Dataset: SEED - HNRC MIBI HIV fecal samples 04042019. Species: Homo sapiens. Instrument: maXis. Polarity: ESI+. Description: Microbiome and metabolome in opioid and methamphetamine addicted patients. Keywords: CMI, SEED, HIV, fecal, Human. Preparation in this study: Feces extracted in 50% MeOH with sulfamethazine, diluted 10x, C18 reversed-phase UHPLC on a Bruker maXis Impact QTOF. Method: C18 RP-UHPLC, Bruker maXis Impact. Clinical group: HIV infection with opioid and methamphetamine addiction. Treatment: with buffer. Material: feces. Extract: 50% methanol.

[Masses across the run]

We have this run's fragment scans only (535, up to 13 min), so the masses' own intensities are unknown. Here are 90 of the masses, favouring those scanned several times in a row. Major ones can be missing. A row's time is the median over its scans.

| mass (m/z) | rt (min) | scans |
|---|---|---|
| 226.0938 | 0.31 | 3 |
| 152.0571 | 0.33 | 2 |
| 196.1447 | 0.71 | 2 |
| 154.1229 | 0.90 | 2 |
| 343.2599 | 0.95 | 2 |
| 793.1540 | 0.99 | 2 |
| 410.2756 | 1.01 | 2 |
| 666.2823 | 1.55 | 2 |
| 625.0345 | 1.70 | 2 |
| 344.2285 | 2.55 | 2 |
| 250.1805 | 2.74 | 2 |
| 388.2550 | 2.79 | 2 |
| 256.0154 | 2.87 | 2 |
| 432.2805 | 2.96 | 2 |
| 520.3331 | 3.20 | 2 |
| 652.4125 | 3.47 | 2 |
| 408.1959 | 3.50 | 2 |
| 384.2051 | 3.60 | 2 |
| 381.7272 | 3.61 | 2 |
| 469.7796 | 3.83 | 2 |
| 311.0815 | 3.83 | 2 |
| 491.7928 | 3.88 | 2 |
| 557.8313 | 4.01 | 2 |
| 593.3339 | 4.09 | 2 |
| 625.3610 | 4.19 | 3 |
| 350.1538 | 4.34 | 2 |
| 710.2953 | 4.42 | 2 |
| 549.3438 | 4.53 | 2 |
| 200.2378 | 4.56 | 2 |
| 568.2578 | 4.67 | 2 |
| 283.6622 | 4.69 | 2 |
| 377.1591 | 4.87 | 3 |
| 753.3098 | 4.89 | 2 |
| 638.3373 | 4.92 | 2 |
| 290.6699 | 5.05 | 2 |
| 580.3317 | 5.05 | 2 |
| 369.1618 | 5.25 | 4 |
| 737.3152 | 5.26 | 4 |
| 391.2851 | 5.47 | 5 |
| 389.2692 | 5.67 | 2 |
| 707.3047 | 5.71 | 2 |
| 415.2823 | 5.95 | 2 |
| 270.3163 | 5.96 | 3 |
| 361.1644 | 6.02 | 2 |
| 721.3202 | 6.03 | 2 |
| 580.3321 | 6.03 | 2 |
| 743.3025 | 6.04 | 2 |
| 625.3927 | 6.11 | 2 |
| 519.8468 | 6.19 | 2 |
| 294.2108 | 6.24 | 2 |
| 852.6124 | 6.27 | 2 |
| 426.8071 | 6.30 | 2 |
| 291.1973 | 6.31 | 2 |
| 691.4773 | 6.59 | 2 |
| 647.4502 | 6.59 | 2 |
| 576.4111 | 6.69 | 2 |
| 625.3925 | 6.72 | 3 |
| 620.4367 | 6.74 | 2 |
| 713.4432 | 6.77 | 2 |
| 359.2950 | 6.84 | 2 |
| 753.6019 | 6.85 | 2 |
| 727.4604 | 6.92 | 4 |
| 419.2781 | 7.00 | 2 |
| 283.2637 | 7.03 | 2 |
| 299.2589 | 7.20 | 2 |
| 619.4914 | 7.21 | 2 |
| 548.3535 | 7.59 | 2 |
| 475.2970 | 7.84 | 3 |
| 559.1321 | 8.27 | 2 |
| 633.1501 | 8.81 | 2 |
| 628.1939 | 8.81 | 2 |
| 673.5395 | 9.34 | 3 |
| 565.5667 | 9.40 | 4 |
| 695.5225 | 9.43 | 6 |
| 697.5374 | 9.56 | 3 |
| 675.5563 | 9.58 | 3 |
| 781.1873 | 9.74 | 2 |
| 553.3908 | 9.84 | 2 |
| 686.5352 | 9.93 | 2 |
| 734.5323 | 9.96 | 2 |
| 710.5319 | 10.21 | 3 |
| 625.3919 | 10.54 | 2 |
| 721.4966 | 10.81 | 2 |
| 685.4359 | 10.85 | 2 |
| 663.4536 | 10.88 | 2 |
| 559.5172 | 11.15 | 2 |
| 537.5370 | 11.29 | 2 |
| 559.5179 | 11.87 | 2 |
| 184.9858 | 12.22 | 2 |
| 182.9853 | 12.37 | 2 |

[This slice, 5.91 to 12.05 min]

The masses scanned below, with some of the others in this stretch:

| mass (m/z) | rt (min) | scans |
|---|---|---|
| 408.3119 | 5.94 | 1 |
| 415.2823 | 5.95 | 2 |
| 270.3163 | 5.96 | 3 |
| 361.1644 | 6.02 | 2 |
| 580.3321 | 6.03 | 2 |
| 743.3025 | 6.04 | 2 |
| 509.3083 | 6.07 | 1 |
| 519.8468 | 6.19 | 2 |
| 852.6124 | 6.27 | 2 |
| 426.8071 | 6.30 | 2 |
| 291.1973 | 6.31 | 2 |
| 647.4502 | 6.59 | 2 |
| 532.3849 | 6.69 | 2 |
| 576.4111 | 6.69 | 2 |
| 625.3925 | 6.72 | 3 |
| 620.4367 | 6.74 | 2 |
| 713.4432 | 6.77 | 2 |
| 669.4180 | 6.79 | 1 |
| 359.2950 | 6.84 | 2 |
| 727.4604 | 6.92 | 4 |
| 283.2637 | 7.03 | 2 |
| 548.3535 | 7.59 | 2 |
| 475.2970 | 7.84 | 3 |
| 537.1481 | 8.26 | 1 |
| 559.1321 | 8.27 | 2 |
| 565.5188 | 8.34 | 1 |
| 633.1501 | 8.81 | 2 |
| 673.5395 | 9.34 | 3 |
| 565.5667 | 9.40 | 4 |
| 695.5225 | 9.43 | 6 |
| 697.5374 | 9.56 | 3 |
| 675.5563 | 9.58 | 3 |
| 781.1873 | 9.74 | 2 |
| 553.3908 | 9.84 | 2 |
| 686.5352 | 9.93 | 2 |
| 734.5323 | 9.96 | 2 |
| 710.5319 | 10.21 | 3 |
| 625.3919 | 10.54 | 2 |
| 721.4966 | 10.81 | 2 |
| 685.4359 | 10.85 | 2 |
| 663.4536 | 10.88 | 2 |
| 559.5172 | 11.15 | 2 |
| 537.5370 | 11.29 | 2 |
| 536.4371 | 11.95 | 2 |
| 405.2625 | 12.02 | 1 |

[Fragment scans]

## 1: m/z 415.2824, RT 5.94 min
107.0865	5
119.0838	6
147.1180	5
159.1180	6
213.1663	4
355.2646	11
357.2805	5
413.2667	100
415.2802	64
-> Ion formula C24H40NaO4+; adduct and structure open.

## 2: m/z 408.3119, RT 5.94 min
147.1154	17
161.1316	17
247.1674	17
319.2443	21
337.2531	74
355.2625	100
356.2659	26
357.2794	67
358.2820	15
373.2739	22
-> Tentatively 7alpha-hydroxy-3-oxo-5beta-cholan-24-oate, CC(CCC(=O)O)C1CCC2C3C(O)CC4CC(=O)CCC4(C)C3CCC12C or a related isomer (C24H38O4, [M+NH4]+). Class: Steroids and steroid derivatives.
Annotated peaks:
  373.2739 = C24H37O3+ loss of H2O + NH3
  355.2625 = C24H35O2+ loss of 2 H2O + NH3
  337.2531 = C24H33O+
Ranked candidates for C24H38O4 [M+NH4]+:
  7alpha-hydroxy-3-oxo-5beta-cholan-24-oate, CC(CCC(=O)O)C1CCC2C3C(O)CC4CC(=O)CCC4(C)C3CCC12C (0.40)
  12alpha-hydroxy-3-oxo-5beta-cholan-24-oate, CC(CCC(=O)O)C1CCC2C3CCC4CC(=O)CCC4(C)C3CC(O)C12C (0.24)
  3beta-Hydroxy-11-oxo-5beta-cholan-24-oic Acid, CC(CCC(=O)O)C1CCC2C3CCC4CC(O)CCC4(C)C3C(=O)CC12C (0.06)
  CC(CCC(=O)O)C1CCC2C3CC(=O)C4CC(O)CCC4(C)C3CCC12C (0.05)
  not listed (0.25)

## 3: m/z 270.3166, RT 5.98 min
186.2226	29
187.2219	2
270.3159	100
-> Ion formula C18H40N+; adduct and structure open. Class: Organonitrogen compounds.
Annotated peaks:
  270.3159 = precursor
  186.2226 = C12H28N+ loss of C6H12

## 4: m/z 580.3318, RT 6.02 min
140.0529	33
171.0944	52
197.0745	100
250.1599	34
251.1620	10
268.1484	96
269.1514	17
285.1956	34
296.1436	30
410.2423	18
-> Tentatively CC(C)c1nc(CN(C)C(=O)NC(C(=O)NC(Cc2ccccc2)CC(O)C(N)Cc2ccccc2)C(C)C)cs1 or a related isomer (C32H45N5O3S, [M+H]+).
Annotated peaks:
  268.1484 = C13H22N3OS+
  250.1599 = C18H20N+
  197.0745 = C9H13N2OS+
  171.0944 = C8H15N2S+
  140.0529 = C7H10NS+
Ranked candidates for C32H45N5O3S [M+H]+:
  CC(C)c1nc(CN(C)C(=O)NC(C(=O)NC(Cc2ccccc2)CC(O)C(N)Cc2ccccc2)C(C)C)cs1 (0.46)
  not listed (0.54)

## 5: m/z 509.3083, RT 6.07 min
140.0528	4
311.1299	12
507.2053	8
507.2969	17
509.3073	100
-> Tentative composition C26H46NaO8+. This ion alone may not settle the call.

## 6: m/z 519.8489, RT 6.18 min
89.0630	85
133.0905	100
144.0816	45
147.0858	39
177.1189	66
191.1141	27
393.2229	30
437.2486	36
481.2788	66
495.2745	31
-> Fragments with one fitting formula: 144.0816 C10H10N+.

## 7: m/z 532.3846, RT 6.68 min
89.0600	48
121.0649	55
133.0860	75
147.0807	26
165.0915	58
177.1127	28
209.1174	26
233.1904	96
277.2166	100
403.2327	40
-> Likely CC(C)(C)CC(C)(C)c1ccc(OCCOCCOCCOCCOCCOCCOCCO)cc1 (C28H50O8, [M+NH4]+). Class: Benzene and substituted derivatives.
Annotated peaks:
  403.2327 = C20H35O8+ (*c1ccc(OCCOCCOCCOCCOCCOCCOCCO)cc1)
  277.2166 = C18H29O2+ (*CCOCCOc1ccc(C(C)(C)CC(C)(C)C)cc1)
  233.1904 = C16H25O+ (*CCOc1ccc(C(C)(C)CC(C)(C)C)cc1)
  209.1174 = C12H17O3+
  165.0915 = C10H13O2+
  147.0807 = C10H11O+
  121.0649 = C8H9O+
Ranked candidates for C28H50O8 [M+NH4]+:
  CC(C)(C)CC(C)(C)c1ccc(OCCOCCOCCOCCOCCOCCOCCO)cc1 (0.76)
  not listed (0.24)

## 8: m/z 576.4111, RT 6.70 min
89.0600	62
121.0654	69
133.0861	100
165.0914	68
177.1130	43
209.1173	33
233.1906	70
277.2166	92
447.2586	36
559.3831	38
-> Tentatively Anapoe-X-114, CC(C)(C)CC(C)(C)c1ccc(OCCOCCOCCOCCOCCOCCOCCOCCO)cc1 (C30H54O9, [M+NH4]+).
Annotated peaks:
  559.3831 = C30H55O9+ loss of NH3
  447.2586 = C22H39O9+
  277.2166 = C18H29O2+
  233.1906 = C16H25O+
  209.1173 = C12H17O3+
  177.1130 = C8H17O4+
  165.0914 = C10H13O2+
  133.0861 = C6H13O3+
  121.0654 = C8H9O+
  89.0600 = C4H9O2+
Ranked candidates for C30H54O9 [M+NH4]+:
  Anapoe-X-114, CC(C)(C)CC(C)(C)c1ccc(OCCOCCOCCOCCOCCOCCOCCOCCO)cc1 (0.59)
  not listed (0.41)

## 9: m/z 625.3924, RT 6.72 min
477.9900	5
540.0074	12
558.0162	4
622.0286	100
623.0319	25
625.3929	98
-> Ion formula C32H58NaO10+; adduct and structure open. This ion alone may not settle the call. Much of the strong signal is not assigned to this ion.

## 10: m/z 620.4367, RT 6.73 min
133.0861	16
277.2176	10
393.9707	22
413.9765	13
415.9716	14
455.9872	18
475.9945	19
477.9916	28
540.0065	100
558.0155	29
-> Ion formula C32H62NO10+; adduct and structure open. This scan alone may not settle the call. Much of the strong signal is not assigned to this ion.

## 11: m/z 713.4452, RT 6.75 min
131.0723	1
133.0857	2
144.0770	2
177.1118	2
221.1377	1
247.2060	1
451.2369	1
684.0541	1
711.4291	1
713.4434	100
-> Ion formula C36H66NaO12+; adduct and structure open. This ion alone may not settle the call.

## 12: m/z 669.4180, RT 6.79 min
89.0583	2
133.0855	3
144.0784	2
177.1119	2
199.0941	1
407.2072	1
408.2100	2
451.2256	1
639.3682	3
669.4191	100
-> Ion formula C34H62NaO11+; adduct and structure open. This ion alone may not settle the call.

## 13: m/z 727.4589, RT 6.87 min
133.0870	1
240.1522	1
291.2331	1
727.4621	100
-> Tentative composition C37H68NaO12+. This ion alone may not settle the call.
Annotated peaks:
  727.4621 = precursor
  291.2331 = C19H31O2+
  240.1522 = C17H20O+•
  133.0870 = C6H13O3+

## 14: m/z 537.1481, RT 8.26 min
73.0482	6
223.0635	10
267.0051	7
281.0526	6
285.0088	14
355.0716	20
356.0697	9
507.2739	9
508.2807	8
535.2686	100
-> Reads as siloxane background ion. This scan alone may not settle the call.

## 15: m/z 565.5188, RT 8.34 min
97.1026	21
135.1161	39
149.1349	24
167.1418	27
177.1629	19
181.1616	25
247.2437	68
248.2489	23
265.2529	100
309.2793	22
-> Ion formula C36H69O4+; adduct and structure open. This scan alone may not settle the call.

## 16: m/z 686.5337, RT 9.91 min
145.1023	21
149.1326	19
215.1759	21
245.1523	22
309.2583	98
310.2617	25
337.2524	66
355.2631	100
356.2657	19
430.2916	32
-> Fragments with one fitting formula: 149.1326 C11H17+.

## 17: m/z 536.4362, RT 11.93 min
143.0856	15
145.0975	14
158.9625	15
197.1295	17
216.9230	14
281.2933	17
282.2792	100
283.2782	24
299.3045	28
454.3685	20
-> Fragments with one fitting formula: 145.0975 C6H13N2O2+, 143.0856 C11H11+.

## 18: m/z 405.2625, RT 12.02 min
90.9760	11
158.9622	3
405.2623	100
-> Tentative composition C22H38NaO5+. This scan alone may not settle the call.

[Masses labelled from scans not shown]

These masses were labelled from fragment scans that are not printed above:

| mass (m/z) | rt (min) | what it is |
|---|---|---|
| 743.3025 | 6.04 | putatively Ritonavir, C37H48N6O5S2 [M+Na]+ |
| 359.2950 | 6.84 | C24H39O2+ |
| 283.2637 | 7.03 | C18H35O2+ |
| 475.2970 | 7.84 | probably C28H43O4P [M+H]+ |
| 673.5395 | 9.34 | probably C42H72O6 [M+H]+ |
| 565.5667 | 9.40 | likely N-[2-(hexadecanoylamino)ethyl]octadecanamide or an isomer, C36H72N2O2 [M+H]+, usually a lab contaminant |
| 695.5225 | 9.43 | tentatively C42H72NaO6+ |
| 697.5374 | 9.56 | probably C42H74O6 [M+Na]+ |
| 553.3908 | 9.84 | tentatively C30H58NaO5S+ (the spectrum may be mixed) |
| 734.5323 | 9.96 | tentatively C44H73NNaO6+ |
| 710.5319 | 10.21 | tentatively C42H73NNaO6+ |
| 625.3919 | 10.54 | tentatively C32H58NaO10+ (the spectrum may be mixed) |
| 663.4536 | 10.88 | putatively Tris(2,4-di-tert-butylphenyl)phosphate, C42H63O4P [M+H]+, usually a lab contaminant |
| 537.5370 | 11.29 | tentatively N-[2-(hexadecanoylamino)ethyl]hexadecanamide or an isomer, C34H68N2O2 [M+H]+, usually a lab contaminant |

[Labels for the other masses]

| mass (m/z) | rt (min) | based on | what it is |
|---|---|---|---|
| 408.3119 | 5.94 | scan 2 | tentatively 7alpha-hydroxy-3-oxo-5beta-cholan-24-oate or an isomer, C24H38O4 [M+NH4]+ |
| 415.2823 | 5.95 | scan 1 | probably C24H40NaO4+ |
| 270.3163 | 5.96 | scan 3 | C18H40N+ |
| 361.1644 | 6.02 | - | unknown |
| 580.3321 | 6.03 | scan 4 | tentatively CC(C)c1nc(CN(C)C(=O)NC(C(=O)NC(Cc2ccccc2)CC(O)C(N)Cc2ccccc2)C(C)C)cs1 or an isomer, C32H45N5O3S [M+H]+ |
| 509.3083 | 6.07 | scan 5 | tentatively C26H46NaO8+ |
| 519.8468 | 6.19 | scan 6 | unknown |
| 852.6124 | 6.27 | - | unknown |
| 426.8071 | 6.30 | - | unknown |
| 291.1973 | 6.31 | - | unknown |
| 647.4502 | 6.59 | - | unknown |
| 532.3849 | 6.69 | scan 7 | likely CC(C)(C)CC(C)(C)c1ccc(OCCOCCOCCOCCOCCOCCOCCO)cc1, C28H50O8 [M+NH4]+, usually a lab contaminant |
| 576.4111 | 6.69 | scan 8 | tentatively Anapoe-X-114, C30H54O9 [M+NH4]+, usually a lab contaminant |
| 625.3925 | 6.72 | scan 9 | probably C32H58NaO10+ (the spectrum may be mixed) |
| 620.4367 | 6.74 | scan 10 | probably C32H62NO10+ (the spectrum may be mixed), in a PEG-type series, so probably a contaminant |
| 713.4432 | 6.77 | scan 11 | probably C36H66NaO12+ |
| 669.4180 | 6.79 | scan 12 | probably C34H62NaO11+ |
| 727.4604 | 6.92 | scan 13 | tentatively C37H68NaO12+ |
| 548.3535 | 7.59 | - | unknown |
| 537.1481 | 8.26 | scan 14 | probably a siloxane background ion |
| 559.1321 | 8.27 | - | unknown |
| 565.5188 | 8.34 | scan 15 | probably C36H69O4+ |
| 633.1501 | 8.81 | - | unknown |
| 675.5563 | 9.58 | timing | probably [M+H]+ of the molecule that gives 697.5374 (C42H74O6) |
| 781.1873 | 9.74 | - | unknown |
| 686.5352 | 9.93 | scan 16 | unknown |
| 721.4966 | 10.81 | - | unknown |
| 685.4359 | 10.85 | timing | probably [M+Na]+ of the molecule that gives 663.4536 (putatively Tris(2,4-di-tert-butylphenyl)phosphate), usually a lab contaminant |
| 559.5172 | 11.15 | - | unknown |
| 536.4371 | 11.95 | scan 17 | unknown |
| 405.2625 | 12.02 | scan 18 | tentatively C22H38NaO5+ |

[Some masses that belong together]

- At 9.56 min, 2 masses probably come from one molecule, C42H74O6: 697.5374 [M+Na]+ and 675.5563 [M+H]+.
- At 10.88 min, 2 masses probably come from one molecule, putatively Tris(2,4-di-tert-butylphenyl)phosphate (C42H63O4P), usually a lab contaminant: 663.4536 [M+H]+ and 685.4359 [M+Na]+.